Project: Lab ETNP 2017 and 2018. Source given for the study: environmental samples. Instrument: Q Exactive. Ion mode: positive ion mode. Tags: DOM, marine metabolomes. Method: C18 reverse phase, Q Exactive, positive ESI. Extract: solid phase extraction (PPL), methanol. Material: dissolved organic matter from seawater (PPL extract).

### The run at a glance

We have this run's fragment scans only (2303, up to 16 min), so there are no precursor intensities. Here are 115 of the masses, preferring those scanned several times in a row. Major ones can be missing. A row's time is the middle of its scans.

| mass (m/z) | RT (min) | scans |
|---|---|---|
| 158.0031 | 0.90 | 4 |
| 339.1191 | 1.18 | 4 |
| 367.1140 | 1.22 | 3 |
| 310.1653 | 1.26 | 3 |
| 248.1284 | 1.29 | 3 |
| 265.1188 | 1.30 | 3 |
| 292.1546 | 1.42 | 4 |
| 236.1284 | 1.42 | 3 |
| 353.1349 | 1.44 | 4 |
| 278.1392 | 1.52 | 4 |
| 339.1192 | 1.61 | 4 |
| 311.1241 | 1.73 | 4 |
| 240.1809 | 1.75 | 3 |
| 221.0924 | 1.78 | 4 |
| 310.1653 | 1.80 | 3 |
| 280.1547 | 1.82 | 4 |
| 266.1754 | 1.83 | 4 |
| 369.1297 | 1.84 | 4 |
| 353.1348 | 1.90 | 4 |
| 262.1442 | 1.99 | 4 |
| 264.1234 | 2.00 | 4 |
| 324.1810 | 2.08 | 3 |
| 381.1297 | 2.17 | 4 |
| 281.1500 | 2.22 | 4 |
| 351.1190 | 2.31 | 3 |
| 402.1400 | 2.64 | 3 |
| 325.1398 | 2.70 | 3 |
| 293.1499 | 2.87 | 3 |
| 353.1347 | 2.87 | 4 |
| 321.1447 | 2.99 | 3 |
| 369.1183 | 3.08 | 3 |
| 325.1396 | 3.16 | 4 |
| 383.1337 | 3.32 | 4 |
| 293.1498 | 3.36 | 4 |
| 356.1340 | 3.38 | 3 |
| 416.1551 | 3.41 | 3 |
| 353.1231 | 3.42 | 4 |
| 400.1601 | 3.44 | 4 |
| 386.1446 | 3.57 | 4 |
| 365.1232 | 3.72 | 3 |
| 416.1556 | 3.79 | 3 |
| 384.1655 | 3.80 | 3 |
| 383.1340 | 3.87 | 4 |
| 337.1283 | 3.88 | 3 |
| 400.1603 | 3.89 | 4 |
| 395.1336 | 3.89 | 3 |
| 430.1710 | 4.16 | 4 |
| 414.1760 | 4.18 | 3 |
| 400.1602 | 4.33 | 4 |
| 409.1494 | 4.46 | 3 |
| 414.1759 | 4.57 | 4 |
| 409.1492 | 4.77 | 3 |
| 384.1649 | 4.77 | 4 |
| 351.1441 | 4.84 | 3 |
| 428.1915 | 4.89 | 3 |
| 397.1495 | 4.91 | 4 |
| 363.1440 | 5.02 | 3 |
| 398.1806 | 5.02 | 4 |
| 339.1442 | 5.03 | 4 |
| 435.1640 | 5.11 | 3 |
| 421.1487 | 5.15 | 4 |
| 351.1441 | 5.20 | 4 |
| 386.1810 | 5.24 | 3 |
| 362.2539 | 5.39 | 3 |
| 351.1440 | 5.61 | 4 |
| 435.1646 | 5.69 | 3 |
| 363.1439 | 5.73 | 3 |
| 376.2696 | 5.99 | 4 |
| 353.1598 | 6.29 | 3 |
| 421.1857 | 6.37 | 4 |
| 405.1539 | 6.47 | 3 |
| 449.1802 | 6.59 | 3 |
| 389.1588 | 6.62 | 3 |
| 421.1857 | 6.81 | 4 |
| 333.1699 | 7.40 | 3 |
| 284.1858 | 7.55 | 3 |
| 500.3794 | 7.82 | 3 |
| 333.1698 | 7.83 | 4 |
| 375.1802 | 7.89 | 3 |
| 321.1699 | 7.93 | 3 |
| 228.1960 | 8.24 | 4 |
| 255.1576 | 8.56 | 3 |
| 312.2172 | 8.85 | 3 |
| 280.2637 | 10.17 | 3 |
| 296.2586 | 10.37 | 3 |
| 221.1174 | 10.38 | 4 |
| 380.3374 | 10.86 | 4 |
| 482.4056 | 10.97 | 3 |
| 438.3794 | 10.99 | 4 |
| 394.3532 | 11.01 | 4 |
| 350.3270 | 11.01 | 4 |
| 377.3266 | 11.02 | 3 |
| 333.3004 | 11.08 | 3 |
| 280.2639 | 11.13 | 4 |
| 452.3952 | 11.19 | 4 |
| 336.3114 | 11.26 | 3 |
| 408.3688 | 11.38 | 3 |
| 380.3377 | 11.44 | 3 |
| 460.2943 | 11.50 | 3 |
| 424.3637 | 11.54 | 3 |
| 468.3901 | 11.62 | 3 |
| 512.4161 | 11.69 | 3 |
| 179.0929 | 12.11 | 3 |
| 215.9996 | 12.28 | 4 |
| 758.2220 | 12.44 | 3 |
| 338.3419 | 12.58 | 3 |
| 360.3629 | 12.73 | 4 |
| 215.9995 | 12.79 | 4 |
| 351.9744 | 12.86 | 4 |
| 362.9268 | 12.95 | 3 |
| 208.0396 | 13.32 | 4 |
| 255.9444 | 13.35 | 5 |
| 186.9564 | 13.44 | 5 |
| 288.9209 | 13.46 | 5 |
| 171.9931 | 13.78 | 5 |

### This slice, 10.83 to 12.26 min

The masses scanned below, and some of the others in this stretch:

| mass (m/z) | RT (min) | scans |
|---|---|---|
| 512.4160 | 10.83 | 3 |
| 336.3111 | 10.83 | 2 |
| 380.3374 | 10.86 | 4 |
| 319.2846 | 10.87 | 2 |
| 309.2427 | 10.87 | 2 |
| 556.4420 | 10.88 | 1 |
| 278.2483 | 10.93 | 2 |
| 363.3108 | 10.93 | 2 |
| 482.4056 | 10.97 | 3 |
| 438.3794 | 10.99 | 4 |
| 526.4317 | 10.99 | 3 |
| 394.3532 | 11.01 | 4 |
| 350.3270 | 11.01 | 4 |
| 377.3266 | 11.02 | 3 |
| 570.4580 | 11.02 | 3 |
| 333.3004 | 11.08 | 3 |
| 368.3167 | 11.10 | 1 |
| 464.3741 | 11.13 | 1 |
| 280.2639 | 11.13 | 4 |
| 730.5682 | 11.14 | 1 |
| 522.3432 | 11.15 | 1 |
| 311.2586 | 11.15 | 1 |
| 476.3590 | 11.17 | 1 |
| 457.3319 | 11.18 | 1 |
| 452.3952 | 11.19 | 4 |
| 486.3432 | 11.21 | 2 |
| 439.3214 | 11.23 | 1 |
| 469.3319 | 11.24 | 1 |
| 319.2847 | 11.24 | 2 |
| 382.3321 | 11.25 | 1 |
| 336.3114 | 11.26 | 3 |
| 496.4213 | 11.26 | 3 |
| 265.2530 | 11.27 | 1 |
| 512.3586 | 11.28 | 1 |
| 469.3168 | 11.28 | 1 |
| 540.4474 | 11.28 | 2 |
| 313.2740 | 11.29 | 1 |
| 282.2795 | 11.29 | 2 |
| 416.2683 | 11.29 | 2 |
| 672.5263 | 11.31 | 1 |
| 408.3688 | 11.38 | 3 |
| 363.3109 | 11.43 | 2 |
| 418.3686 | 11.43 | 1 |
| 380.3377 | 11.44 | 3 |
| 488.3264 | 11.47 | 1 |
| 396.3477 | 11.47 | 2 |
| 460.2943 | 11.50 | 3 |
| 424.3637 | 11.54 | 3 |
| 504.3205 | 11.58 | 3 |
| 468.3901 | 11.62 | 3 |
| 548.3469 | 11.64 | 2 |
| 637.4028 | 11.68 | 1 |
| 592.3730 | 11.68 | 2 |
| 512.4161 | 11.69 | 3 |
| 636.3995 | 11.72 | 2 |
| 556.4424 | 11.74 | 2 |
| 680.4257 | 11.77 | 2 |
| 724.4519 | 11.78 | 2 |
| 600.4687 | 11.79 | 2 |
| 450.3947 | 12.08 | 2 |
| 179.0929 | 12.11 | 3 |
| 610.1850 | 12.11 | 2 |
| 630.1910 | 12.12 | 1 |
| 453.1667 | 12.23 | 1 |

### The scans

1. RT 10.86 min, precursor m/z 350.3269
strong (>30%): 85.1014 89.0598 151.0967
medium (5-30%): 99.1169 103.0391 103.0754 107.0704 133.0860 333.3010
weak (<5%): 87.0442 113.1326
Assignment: [M+NH4]+ of C19H40O4; a weak lead is 2-[2-(2-tridecoxyethoxy)ethoxy]ethanol, CCCCCCCCCCCCCOCCOCCOCCO or something close to it.
Peak formulas, by exact mass:
- 333.3010: C19H41O4+ loss of NH3
- 151.0967: C6H15O4+
- 113.1326: C8H17+
- 107.0704: C4H11O3+
- 103.0754: C5H11O2+
- 103.0391: C4H7O3+
- 99.1169: C7H15+
- 87.0442: C4H7O2+
- 85.1014: C6H13+

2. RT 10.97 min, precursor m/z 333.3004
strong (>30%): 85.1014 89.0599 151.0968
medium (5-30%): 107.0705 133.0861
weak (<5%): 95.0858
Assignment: Appears at about the same time as scan 1, and together they fit one molecule, C19H40O4, as [M+NH4]+ there and [M+H]+ here. The ion is then C19H41O4+.
Peak formulas, by exact mass:
- 151.0968: C6H15O4+
- 107.0705: C4H11O3+
- 95.0858: C7H11+
- 85.1014: C6H13+

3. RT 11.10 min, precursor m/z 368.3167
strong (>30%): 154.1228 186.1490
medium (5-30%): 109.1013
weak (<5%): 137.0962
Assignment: Ion C22H42NO3+, likely [M+H]+ of C22H41NO3; structure open.
Peak formulas, by exact mass:
- 186.1490: C10H20NO2+
- 154.1228: C9H16NO+
- 137.0962: C9H13O+
- 109.1013: C8H13+

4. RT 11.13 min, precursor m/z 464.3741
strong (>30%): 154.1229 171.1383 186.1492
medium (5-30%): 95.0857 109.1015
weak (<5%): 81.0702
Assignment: Tentative composition C28H50NO4+.
Peak formulas, by exact mass:
- 186.1492: C10H20NO2+
- 171.1383: C10H19O2+
- 154.1229: C9H16NO+
- 109.1015: C8H13+
- 95.0857: C7H11+
- 81.0702: C6H9+

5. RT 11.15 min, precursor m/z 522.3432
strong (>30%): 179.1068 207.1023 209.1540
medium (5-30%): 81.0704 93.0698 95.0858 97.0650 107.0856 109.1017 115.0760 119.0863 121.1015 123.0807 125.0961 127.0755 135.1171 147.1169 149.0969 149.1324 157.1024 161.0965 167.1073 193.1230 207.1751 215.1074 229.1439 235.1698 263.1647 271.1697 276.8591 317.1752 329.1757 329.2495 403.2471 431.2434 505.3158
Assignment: The ion is C29H48NO7+.
Peak formulas, by exact mass:
- 505.3158: C29H45O7+ loss of NH3
- 317.1752: C19H25O4+
- 271.1697: C18H23O2+
- 263.1647: C16H23O3+
- 235.1698: C15H23O2+
- 229.1439: C12H21O4+
- 215.1074: C14H15O2+
- 209.1540: C13H21O2+
- 207.1751: C14H23O+
- 207.1023: C12H15O3+
- 193.1230: C12H17O2+
- 179.1068: C11H15O2+
- 167.1073: C10H15O2+
- 161.0965: C11H13O+
- 149.1324: C11H17+
- 149.0969: C10H13O+
- 147.1169: C11H15+
- 135.1171: C10H15+
- 127.0755: C7H11O2+
- 125.0961: C8H13O+
- 123.0807: C8H11O+
- 121.1015: C9H13+
- 119.0863: C9H11+
- 115.0760: C6H11O2+
- 109.1017: C8H13+
- 107.0856: C8H11+
- 97.0650: C6H9O+
- 95.0858: C7H11+
- 93.0698: C7H9+
- 81.0704: C6H9+

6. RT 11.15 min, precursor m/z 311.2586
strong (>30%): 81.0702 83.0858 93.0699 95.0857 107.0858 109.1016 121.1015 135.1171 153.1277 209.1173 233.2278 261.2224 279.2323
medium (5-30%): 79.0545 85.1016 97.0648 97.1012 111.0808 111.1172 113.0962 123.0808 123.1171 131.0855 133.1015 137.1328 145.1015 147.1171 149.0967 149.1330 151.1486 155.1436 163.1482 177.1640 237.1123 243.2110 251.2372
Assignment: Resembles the [M+H]+ spectrum of FA 18:2;O (m/z 297.2424); the precursor differs by +CH2. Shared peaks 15, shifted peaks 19. Ion C19H35O3+, neutral C19H34O3. The formula is firmer than the structure.
Peak formulas, by exact mass:
- 279.2323: C18H31O2+ loss of CH4O
- 261.2224: C18H29O+
- 243.2110: C18H27+
- 177.1640: C13H21+
- 163.1482: C12H19+
- 153.1277: C10H17O+
- 151.1486: C11H19+
- 149.1330: C11H17+
- 149.0967: C10H13O+
- 147.1171: C11H15+
- 145.1015: C11H13+
- 137.1328: C10H17+
- 135.1171: C10H15+
- 133.1015: C10H13+
- 131.0855: C10H11+
- 123.1171: C9H15+
- 121.1015: C9H13+
- 113.0962: C7H13O+
- 111.1172: C8H15+
- 111.0808: C7H11O+
- 109.1016: C8H13+
- 107.0858: C8H11+
- 97.1012: C7H13+
- 97.0648: C6H9O+
- 95.0857: C7H11+
- 93.0699: C7H9+
- 85.1016: C6H13+
- 83.0858: C6H11+
- 81.0702: C6H9+
- 79.0545: C6H7+

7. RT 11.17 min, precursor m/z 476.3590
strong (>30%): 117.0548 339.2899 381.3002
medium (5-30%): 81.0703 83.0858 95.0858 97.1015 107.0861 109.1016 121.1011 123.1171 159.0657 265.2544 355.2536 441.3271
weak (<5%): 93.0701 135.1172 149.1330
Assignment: Ion C25H50NO7+, likely [M+NH4]+ of C25H46O7; structure open.
Peak formulas, by exact mass:
- 381.3002: C23H41O4+
- 339.2899: C21H39O3+
- 159.0657: C7H11O4+
- 149.1330: C11H17+
- 135.1172: C10H15+
- 123.1171: C9H15+
- 121.1011: C9H13+
- 117.0548: C5H9O3+
- 109.1016: C8H13+
- 107.0861: C8H11+
- 97.1015: C7H13+
- 95.0858: C7H11+
- 93.0701: C7H9+
- 83.0858: C6H11+
- 81.0703: C6H9+
Chance of each structure for C25H46O7 [M+NH4]+:
- CCCCCCCCCCCCCCCC(CC(=O)OC(CO)COC(C)=O)OC(C)=O 0.09
- other 0.91

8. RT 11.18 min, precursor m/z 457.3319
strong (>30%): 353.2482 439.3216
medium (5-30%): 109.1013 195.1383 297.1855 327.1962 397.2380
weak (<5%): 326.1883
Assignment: The ion is C29H45O4+.
Peak formulas, by exact mass:
- 439.3216: C29H43O3+ loss of H2O
- 353.2482: C24H33O2+
- 327.1962: C21H27O3+
- 297.1855: C20H25O2+
- 195.1383: C12H19O2+
- 109.1013: C8H13+

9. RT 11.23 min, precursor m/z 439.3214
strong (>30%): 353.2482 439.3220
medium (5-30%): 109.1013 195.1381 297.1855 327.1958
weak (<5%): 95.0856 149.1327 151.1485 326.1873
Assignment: The ion is C29H43O3+.
Peak formulas, by exact mass:
- 439.3220: C29H43O3+ (precursor)
- 353.2482: C24H33O2+ loss of C5H10O
- 327.1958: C21H27O3+
- 297.1855: C20H25O2+
- 195.1381: C12H19O2+
- 151.1485: C11H19+
- 149.1327: C11H17+
- 109.1013: C8H13+
- 95.0856: C7H11+

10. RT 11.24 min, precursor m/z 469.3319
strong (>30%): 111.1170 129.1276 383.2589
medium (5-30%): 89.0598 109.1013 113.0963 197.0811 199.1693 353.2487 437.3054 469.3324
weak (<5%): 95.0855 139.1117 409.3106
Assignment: The ion is C30H45O4+.
Peak formulas, by exact mass:
- 469.3324: C30H45O4+ (precursor)
- 437.3054: C29H41O3+ loss of CH4O
- 409.3106: C28H41O2+ loss of C2H4O2
- 383.2589: C25H35O3+ loss of C5H10O
- 353.2487: C24H33O2+
- 199.1693: C12H23O2+
- 197.0811: C10H13O4+
- 139.1117: C9H15O+
- 129.1276: C8H17O+
- 113.0963: C7H13O+
- 111.1170: C8H15+
- 109.1013: C8H13+
- 95.0855: C7H11+

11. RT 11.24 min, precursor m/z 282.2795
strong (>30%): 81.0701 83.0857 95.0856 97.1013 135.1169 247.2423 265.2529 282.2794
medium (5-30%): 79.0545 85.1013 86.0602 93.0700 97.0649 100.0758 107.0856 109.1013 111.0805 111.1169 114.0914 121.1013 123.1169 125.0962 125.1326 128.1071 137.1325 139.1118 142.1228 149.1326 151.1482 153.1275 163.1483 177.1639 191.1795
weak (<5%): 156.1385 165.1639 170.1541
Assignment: A weak lead: FA 18:1 amide, C18H35NO, [M+H]+.
Peak formulas, by exact mass:
- 282.2794: C18H36NO+ (precursor)
- 265.2529: C18H33O+ loss of NH3
- 247.2423: C18H31+ loss of H2O + NH3
- 170.1541: C10H20NO+
- 165.1639: C12H21+
- 156.1385: C9H18NO+
- 153.1275: C10H17O+
- 151.1482: C11H19+
- 149.1326: C11H17+
- 142.1228: C8H16NO+
- 139.1118: C9H15O+
- 137.1325: C10H17+
- 135.1169: C10H15+
- 128.1071: C7H14NO+
- 125.1326: C9H17+
- 125.0962: C8H13O+
- 123.1169: C9H15+
- 121.1013: C9H13+
- 114.0914: C6H12NO+
- 111.1169: C8H15+
- 111.0805: C7H11O+
- 109.1013: C8H13+
- 107.0856: C8H11+
- 100.0758: C5H10NO+
- 97.1013: C7H13+
- 97.0649: C6H9O+
- 95.0856: C7H11+
- 93.0700: C7H9+
- 86.0602: C4H8NO+
- 85.1013: C6H13+
- 83.0857: C6H11+
- 81.0701: C6H9+
- 79.0545: C6H7+

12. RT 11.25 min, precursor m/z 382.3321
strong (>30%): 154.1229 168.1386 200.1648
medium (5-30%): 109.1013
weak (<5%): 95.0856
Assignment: Ion C23H44NO3+, likely [M+H]+ of C23H43NO3; structure open.
Peak formulas, by exact mass:
- 200.1648: C11H22NO2+
- 168.1386: C10H18NO+
- 154.1229: C9H16NO+
- 109.1013: C8H13+
- 95.0856: C7H11+

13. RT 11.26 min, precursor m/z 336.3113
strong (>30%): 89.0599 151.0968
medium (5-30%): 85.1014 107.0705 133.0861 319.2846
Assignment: Likely Triethylene Glycol Monododecyl Ether, CCCCCCCCCCCCOCCOCCOCCO or a close isomer (C18H38O4, [M+NH4]+). Likely class: Organooxygen compounds.
Peak formulas, by exact mass:
- 319.2846: C18H39O4+ loss of NH3
- 151.0968: C6H15O4+
- 107.0705: C4H11O3+
- 85.1014: C6H13+

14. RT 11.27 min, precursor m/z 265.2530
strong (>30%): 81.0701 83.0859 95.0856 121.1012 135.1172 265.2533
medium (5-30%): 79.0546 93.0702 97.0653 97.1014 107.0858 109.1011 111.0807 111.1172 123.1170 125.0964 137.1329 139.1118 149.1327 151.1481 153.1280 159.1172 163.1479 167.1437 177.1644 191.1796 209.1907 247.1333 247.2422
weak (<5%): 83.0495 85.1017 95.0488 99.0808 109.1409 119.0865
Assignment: Appears at about the same time as scan 11, and together they fit one molecule, C18H35NO, as [M+H]+ there and [M+H-NH3]+ here. So this ion is probably C18H33O+.
Peak formulas, by exact mass:
- 265.2533: C18H33O+ (precursor)
- 247.2422: C18H31+ loss of H2O
- 209.1907: C14H25O+ loss of C4H8
- 191.1796: C14H23+ loss of C4H10O
- 177.1644: C13H21+ loss of C5H12O
- 167.1437: C11H19O+ loss of C7H14
- 163.1479: C12H19+
- 153.1280: C10H17O+
- 151.1481: C11H19+
- 149.1327: C11H17+
- 139.1118: C9H15O+
- 137.1329: C10H17+
- 135.1172: C10H15+
- 125.0964: C8H13O+
- 123.1170: C9H15+
- 121.1012: C9H13+
- 119.0865: C9H11+
- 111.1172: C8H15+
- 111.0807: C7H11O+
- 109.1011: C8H13+
- 107.0858: C8H11+
- 99.0808: C6H11O+
- 97.1014: C7H13+
- 97.0653: C6H9O+
- 95.0856: C7H11+
- 95.0488: C6H7O+
- 93.0702: C7H9+
- 85.1017: C6H13+
- 83.0859: C6H11+
- 83.0495: C5H7O+
- 81.0701: C6H9+
- 79.0546: C6H7+

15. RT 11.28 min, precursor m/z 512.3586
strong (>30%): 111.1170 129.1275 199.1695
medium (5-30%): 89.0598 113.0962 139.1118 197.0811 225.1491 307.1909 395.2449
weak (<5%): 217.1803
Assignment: The ion is C28H50NO7+.
Peak formulas, by exact mass:
- 307.1909: C18H27O4+
- 225.1491: C13H21O3+
- 217.1803: C12H25O3+
- 199.1695: C12H23O2+
- 197.0811: C10H13O4+
- 139.1118: C9H15O+
- 129.1275: C8H17O+
- 113.0962: C7H13O+
- 111.1170: C8H15+

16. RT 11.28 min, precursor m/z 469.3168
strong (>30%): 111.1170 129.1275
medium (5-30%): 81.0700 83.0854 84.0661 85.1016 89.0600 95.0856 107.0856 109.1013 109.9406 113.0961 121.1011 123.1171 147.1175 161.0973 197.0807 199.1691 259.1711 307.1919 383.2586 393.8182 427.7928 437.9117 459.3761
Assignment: Formula candidates: C26H45O7+ 0.63. The first would be C26H44O7 as [M+H]+. Under C26H45O7+: assigned product ions: 383.2586 C25H35O3+, 199.1691 C12H23O2+, 197.0807 C10H13O4+, 147.1175 C11H15+, 129.1275 C8H17O+, 123.1171 C9H15+, 121.1011 C9H13+, 113.0961 C7H13O+, 111.1170 C8H15+, 109.1013 C8H13+, 107.0856 C8H11+, 95.0856 C7H11+, 85.1016 C6H13+, 83.0854 C6H11+, 81.0700 C6H9+.

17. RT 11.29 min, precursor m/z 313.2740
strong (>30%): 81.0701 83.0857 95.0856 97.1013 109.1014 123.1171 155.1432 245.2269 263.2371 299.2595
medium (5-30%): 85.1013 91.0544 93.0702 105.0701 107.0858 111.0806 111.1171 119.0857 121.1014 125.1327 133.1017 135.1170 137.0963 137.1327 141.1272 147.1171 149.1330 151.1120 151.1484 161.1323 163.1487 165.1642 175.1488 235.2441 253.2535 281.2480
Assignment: The ion is C19H37O3+. Likely class: Fatty Acyls.
Peak formulas, by exact mass:
- 281.2480: C18H33O2+ loss of CH4O
- 263.2371: C18H31O+
- 253.2535: C17H33O+ loss of C2H4O2
- 245.2269: C18H29+
- 165.1642: C12H21+
- 163.1487: C12H19+
- 161.1323: C12H17+
- 155.1432: C10H19O+
- 151.1484: C11H19+
- 151.1120: C10H15O+
- 149.1330: C11H17+
- 147.1171: C11H15+
- 141.1272: C9H17O+
- 137.1327: C10H17+
- 137.0963: C9H13O+
- 135.1170: C10H15+
- 133.1017: C10H13+
- 125.1327: C9H17+
- 123.1171: C9H15+
- 121.1014: C9H13+
- 119.0857: C9H11+
- 111.1171: C8H15+
- 111.0806: C7H11O+
- 109.1014: C8H13+
- 107.0858: C8H11+
- 105.0701: C8H9+
- 97.1013: C7H13+
- 95.0856: C7H11+
- 93.0702: C7H9+
- 91.0544: C7H7+
- 85.1013: C6H13+
- 83.0857: C6H11+
- 81.0701: C6H9+

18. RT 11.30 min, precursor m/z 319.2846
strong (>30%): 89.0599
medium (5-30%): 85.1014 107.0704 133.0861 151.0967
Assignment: Elutes with scan 13, and the two masses fit one molecule, C18H38O4, as [M+NH4]+ there and [M+H]+ here. [M+H]+ of C18H38O4. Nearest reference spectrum Triethylene Glycol Monododecyl Ether, CCCCCCCCCCCCOCCOCCOCCO; the fit is partial, so an isomer is as likely. The spectrum does not place double bonds or branches.
Peak formulas, by exact mass:
- 151.0967: C6H15O4+
- 107.0704: C4H11O3+
- 85.1014: C6H13+

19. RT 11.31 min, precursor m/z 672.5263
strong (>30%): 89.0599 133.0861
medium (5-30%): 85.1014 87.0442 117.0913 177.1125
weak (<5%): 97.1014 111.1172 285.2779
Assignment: Ion C34H74NO11+, likely [M+NH4]+ of C34H70O11; structure open. Likely class: Organooxygen compounds.
Peak formulas, by exact mass:
- 177.1125: C8H17O4+
- 133.0861: C6H13O3+
- 117.0913: C6H13O2+
- 111.1172: C8H15+
- 97.1014: C7H13+
- 89.0599: C4H9O2+
- 87.0442: C4H7O2+
- 85.1014: C6H13+
Chance of each structure for C34H70O11 [M+NH4]+:
- CCCCCCCCCCCCCCOCCOCCOCCOCCOCCOCCOCCOCCOCCOCCO 0.50
- other 0.50

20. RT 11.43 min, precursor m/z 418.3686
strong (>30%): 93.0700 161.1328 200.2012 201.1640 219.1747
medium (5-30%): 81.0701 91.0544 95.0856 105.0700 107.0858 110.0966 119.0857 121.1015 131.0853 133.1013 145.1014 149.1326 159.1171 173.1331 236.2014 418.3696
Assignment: Tentative composition C27H48NO2+.
Peak formulas, by exact mass:
- 418.3696: C27H48NO2+ (precursor)
- 236.2014: C15H26NO+
- 219.1747: C15H23O+
- 201.1640: C15H21+
- 200.2012: C12H26NO+
- 173.1331: C13H17+
- 161.1328: C12H17+
- 159.1171: C12H15+
- 149.1326: C11H17+
- 145.1014: C11H13+
- 133.1013: C10H13+
- 131.0853: C10H11+
- 121.1015: C9H13+
- 119.0857: C9H11+
- 110.0966: C7H12N+
- 107.0858: C8H11+
- 105.0700: C8H9+
- 95.0856: C7H11+
- 93.0700: C7H9+
- 91.0544: C7H7+
- 81.0701: C6H9+

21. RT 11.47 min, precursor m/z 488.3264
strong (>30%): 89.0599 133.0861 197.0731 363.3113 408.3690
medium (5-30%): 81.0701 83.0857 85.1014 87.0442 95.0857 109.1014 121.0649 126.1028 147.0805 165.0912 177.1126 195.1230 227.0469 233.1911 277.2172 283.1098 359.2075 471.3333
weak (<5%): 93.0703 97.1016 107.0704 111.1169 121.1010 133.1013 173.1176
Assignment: Neutral losses: SO3 to 408.3690. Small ions: 165.0912 C10H13O2+, 133.0861 C6H13O3+, 126.1028 C6H12N3+, 121.0649 C8H9O+, 109.1014 C8H13+, 95.0857 C7H11+, 89.0599 C4H9O2+, 87.0442 C4H7O2+, 85.1014 C6H13+, 83.0857 C6H11+, 81.0701 C6H9+. Possible markers: 133.0861 (polyethylene glycol unit), 89.0599 (polyethylene glycol unit).

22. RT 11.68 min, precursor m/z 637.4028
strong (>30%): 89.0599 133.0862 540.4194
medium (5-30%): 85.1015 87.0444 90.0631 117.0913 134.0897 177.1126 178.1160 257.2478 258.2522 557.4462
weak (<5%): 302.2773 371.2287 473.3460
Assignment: [M+NH4]+ of C28H58O12S; a weak lead is CCCCCCCCCCCCOCCOCCOCCOCCOCCOCCOCCOCCOS(=O)(=O)O or something close to it. Likely class: Organic sulfuric acids and derivatives. What was isolated is the M+1 isotope of that ion.

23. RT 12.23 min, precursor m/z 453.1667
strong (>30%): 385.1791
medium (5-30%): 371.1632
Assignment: Formula candidates: C19H30N2NaO7S+ 0.16.

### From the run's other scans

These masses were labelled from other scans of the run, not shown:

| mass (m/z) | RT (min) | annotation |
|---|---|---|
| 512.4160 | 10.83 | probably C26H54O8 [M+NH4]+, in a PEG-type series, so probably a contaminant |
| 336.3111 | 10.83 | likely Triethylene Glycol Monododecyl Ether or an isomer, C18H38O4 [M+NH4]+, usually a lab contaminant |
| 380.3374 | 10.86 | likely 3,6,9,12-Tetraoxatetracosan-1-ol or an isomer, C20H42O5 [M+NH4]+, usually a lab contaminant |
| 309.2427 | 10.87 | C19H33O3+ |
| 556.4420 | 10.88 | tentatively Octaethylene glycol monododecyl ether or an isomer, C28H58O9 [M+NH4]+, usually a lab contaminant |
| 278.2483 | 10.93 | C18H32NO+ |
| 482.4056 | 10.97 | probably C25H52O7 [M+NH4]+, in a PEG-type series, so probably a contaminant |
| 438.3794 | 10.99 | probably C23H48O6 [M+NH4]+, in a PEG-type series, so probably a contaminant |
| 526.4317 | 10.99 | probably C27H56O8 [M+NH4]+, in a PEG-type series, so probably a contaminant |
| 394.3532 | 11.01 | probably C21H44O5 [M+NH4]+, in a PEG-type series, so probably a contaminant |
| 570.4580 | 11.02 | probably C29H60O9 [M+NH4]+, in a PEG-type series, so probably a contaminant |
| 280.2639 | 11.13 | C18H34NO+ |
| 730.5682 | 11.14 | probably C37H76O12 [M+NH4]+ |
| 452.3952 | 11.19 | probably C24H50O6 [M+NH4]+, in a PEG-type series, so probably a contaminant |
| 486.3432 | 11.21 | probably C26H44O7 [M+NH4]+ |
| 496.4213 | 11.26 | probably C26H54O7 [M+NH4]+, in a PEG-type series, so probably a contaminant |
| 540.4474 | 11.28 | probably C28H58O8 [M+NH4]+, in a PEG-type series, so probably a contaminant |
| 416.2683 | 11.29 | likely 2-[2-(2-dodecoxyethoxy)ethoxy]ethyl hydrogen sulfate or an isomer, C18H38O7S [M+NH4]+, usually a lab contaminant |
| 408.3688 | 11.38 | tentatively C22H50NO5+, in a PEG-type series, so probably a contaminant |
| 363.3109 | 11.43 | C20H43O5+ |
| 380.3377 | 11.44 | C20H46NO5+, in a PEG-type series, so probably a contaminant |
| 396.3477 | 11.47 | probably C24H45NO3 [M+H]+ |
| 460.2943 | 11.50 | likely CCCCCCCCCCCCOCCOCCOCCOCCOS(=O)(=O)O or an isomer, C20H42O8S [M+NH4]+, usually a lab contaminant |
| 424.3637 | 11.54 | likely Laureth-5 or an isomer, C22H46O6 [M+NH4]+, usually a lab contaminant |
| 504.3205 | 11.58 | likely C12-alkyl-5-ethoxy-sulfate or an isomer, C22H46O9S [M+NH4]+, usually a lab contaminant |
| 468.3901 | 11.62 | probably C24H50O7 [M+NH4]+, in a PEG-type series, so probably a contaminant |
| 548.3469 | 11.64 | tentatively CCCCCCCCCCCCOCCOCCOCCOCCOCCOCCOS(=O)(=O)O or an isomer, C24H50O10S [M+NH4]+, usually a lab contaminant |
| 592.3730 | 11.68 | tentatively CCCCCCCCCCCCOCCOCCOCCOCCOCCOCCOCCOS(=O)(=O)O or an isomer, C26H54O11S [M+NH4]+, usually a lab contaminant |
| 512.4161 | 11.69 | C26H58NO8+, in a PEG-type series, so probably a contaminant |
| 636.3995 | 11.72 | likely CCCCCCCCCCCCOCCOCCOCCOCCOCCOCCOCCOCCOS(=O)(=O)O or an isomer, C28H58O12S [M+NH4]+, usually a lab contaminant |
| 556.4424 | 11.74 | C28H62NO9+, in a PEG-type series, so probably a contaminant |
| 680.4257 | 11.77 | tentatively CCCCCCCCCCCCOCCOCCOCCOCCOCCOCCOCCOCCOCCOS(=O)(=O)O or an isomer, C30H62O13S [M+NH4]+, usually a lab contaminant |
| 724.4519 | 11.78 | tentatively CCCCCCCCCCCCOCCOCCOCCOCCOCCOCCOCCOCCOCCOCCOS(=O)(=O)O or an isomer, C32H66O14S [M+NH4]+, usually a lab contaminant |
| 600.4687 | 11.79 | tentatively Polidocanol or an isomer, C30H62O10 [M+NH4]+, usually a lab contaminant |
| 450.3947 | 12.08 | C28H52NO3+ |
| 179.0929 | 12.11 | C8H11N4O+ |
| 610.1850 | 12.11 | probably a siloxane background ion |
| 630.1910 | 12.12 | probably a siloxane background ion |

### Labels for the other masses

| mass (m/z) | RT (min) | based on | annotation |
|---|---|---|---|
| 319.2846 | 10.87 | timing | probably [M+H]+ of the molecule that gives 336.3111 (likely Triethylene Glycol Monododecyl Ether or an isomer), usually a lab contaminant |
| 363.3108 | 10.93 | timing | probably [M+H]+ of the molecule that gives 380.3374 (likely 3,6,9,12-Tetraoxatetracosan-1-ol or an isomer), usually a lab contaminant |
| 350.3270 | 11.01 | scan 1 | tentatively 2-[2-(2-tridecoxyethoxy)ethoxy]ethanol or an isomer, C19H40O4 [M+NH4]+, usually a lab contaminant |
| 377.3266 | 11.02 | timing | probably [M+H]+ of the molecule that gives 394.3532 (C21H44O5), in a PEG-type series, so probably a contaminant |
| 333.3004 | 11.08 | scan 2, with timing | probably [M+H]+ of the molecule that gives 350.3270 (tentatively 2-[2-(2-tridecoxyethoxy)ethoxy]ethanol or an isomer), usually a lab contaminant |
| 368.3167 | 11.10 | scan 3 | probably C22H41NO3 [M+H]+ |
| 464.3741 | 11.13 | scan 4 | tentatively C28H50NO4+ |
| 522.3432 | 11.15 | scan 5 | C29H48NO7+ |
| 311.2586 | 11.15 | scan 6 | probably C19H34O3 [M+H]+ |
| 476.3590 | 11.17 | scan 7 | probably C25H46O7 [M+NH4]+ |
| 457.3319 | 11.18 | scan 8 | C29H45O4+ |
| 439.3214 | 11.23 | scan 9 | C29H43O3+ |
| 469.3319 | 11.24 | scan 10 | C30H45O4+ |
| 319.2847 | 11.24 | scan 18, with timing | probably [M+H]+ of the molecule that gives 336.3114 (likely Triethylene Glycol Monododecyl Ether or an isomer), usually a lab contaminant |
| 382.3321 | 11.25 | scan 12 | probably C23H43NO3 [M+H]+ |
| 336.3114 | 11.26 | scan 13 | likely Triethylene Glycol Monododecyl Ether or an isomer, C18H38O4 [M+NH4]+, usually a lab contaminant |
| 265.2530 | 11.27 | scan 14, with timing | probably [M+H-NH3]+ of the molecule that gives 282.2795 (tentatively FA 18:1 amide), usually a lab contaminant |
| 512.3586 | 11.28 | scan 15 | C28H50NO7+ |
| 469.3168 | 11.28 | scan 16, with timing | probably [M+H]+ of the molecule that gives 486.3432 (C26H44O7) |
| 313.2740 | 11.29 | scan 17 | C19H37O3+ |
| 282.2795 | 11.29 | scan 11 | tentatively FA 18:1 amide, C18H35NO [M+H]+, usually a lab contaminant |
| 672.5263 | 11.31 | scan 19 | probably C34H70O11 [M+NH4]+, in a PEG-type series, so probably a contaminant |
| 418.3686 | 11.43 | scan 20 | tentatively C27H48NO2+ |
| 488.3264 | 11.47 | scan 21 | unknown |
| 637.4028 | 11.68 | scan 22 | perhaps an isotope peak of C28H62NO12S+ |
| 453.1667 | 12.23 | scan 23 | unknown |

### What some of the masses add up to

- At 10.83 min, 2 masses probably come from one molecule, likely Triethylene Glycol Monododecyl Ether or an isomer (C18H38O4), usually a lab contaminant: 336.3111 [M+NH4]+ and 319.2846 [M+H]+.
- At 10.86 min, 2 masses probably come from one molecule, likely 3,6,9,12-Tetraoxatetracosan-1-ol or an isomer (C20H42O5), usually a lab contaminant: 380.3374 [M+NH4]+ and 363.3108 [M+H]+.
- At 11.01 min, 2 masses probably come from one molecule, C21H44O5, in a PEG-type series, so probably a contaminant: 394.3532 [M+NH4]+ and 377.3266 [M+H]+.
- At 11.01 min, 2 masses probably come from one molecule, tentatively 2-[2-(2-tridecoxyethoxy)ethoxy]ethanol or an isomer (C19H40O4), usually a lab contaminant: 350.3270 [M+NH4]+ and 333.3004 [M+H]+.
- At 11.21 min, 2 masses probably come from one molecule, C26H44O7: 486.3432 [M+NH4]+ and 469.3168 [M+H]+.
- At 11.26 min, 2 masses probably come from one molecule, likely Triethylene Glycol Monododecyl Ether or an isomer (C18H38O4), usually a lab contaminant: 336.3114 [M+NH4]+ and 319.2847 [M+H]+.
- At 11.29 min, 2 masses probably come from one molecule, tentatively FA 18:1 amide (C18H35NO), usually a lab contaminant: 282.2795 [M+H]+ and 265.2530 [M+H-NH3]+.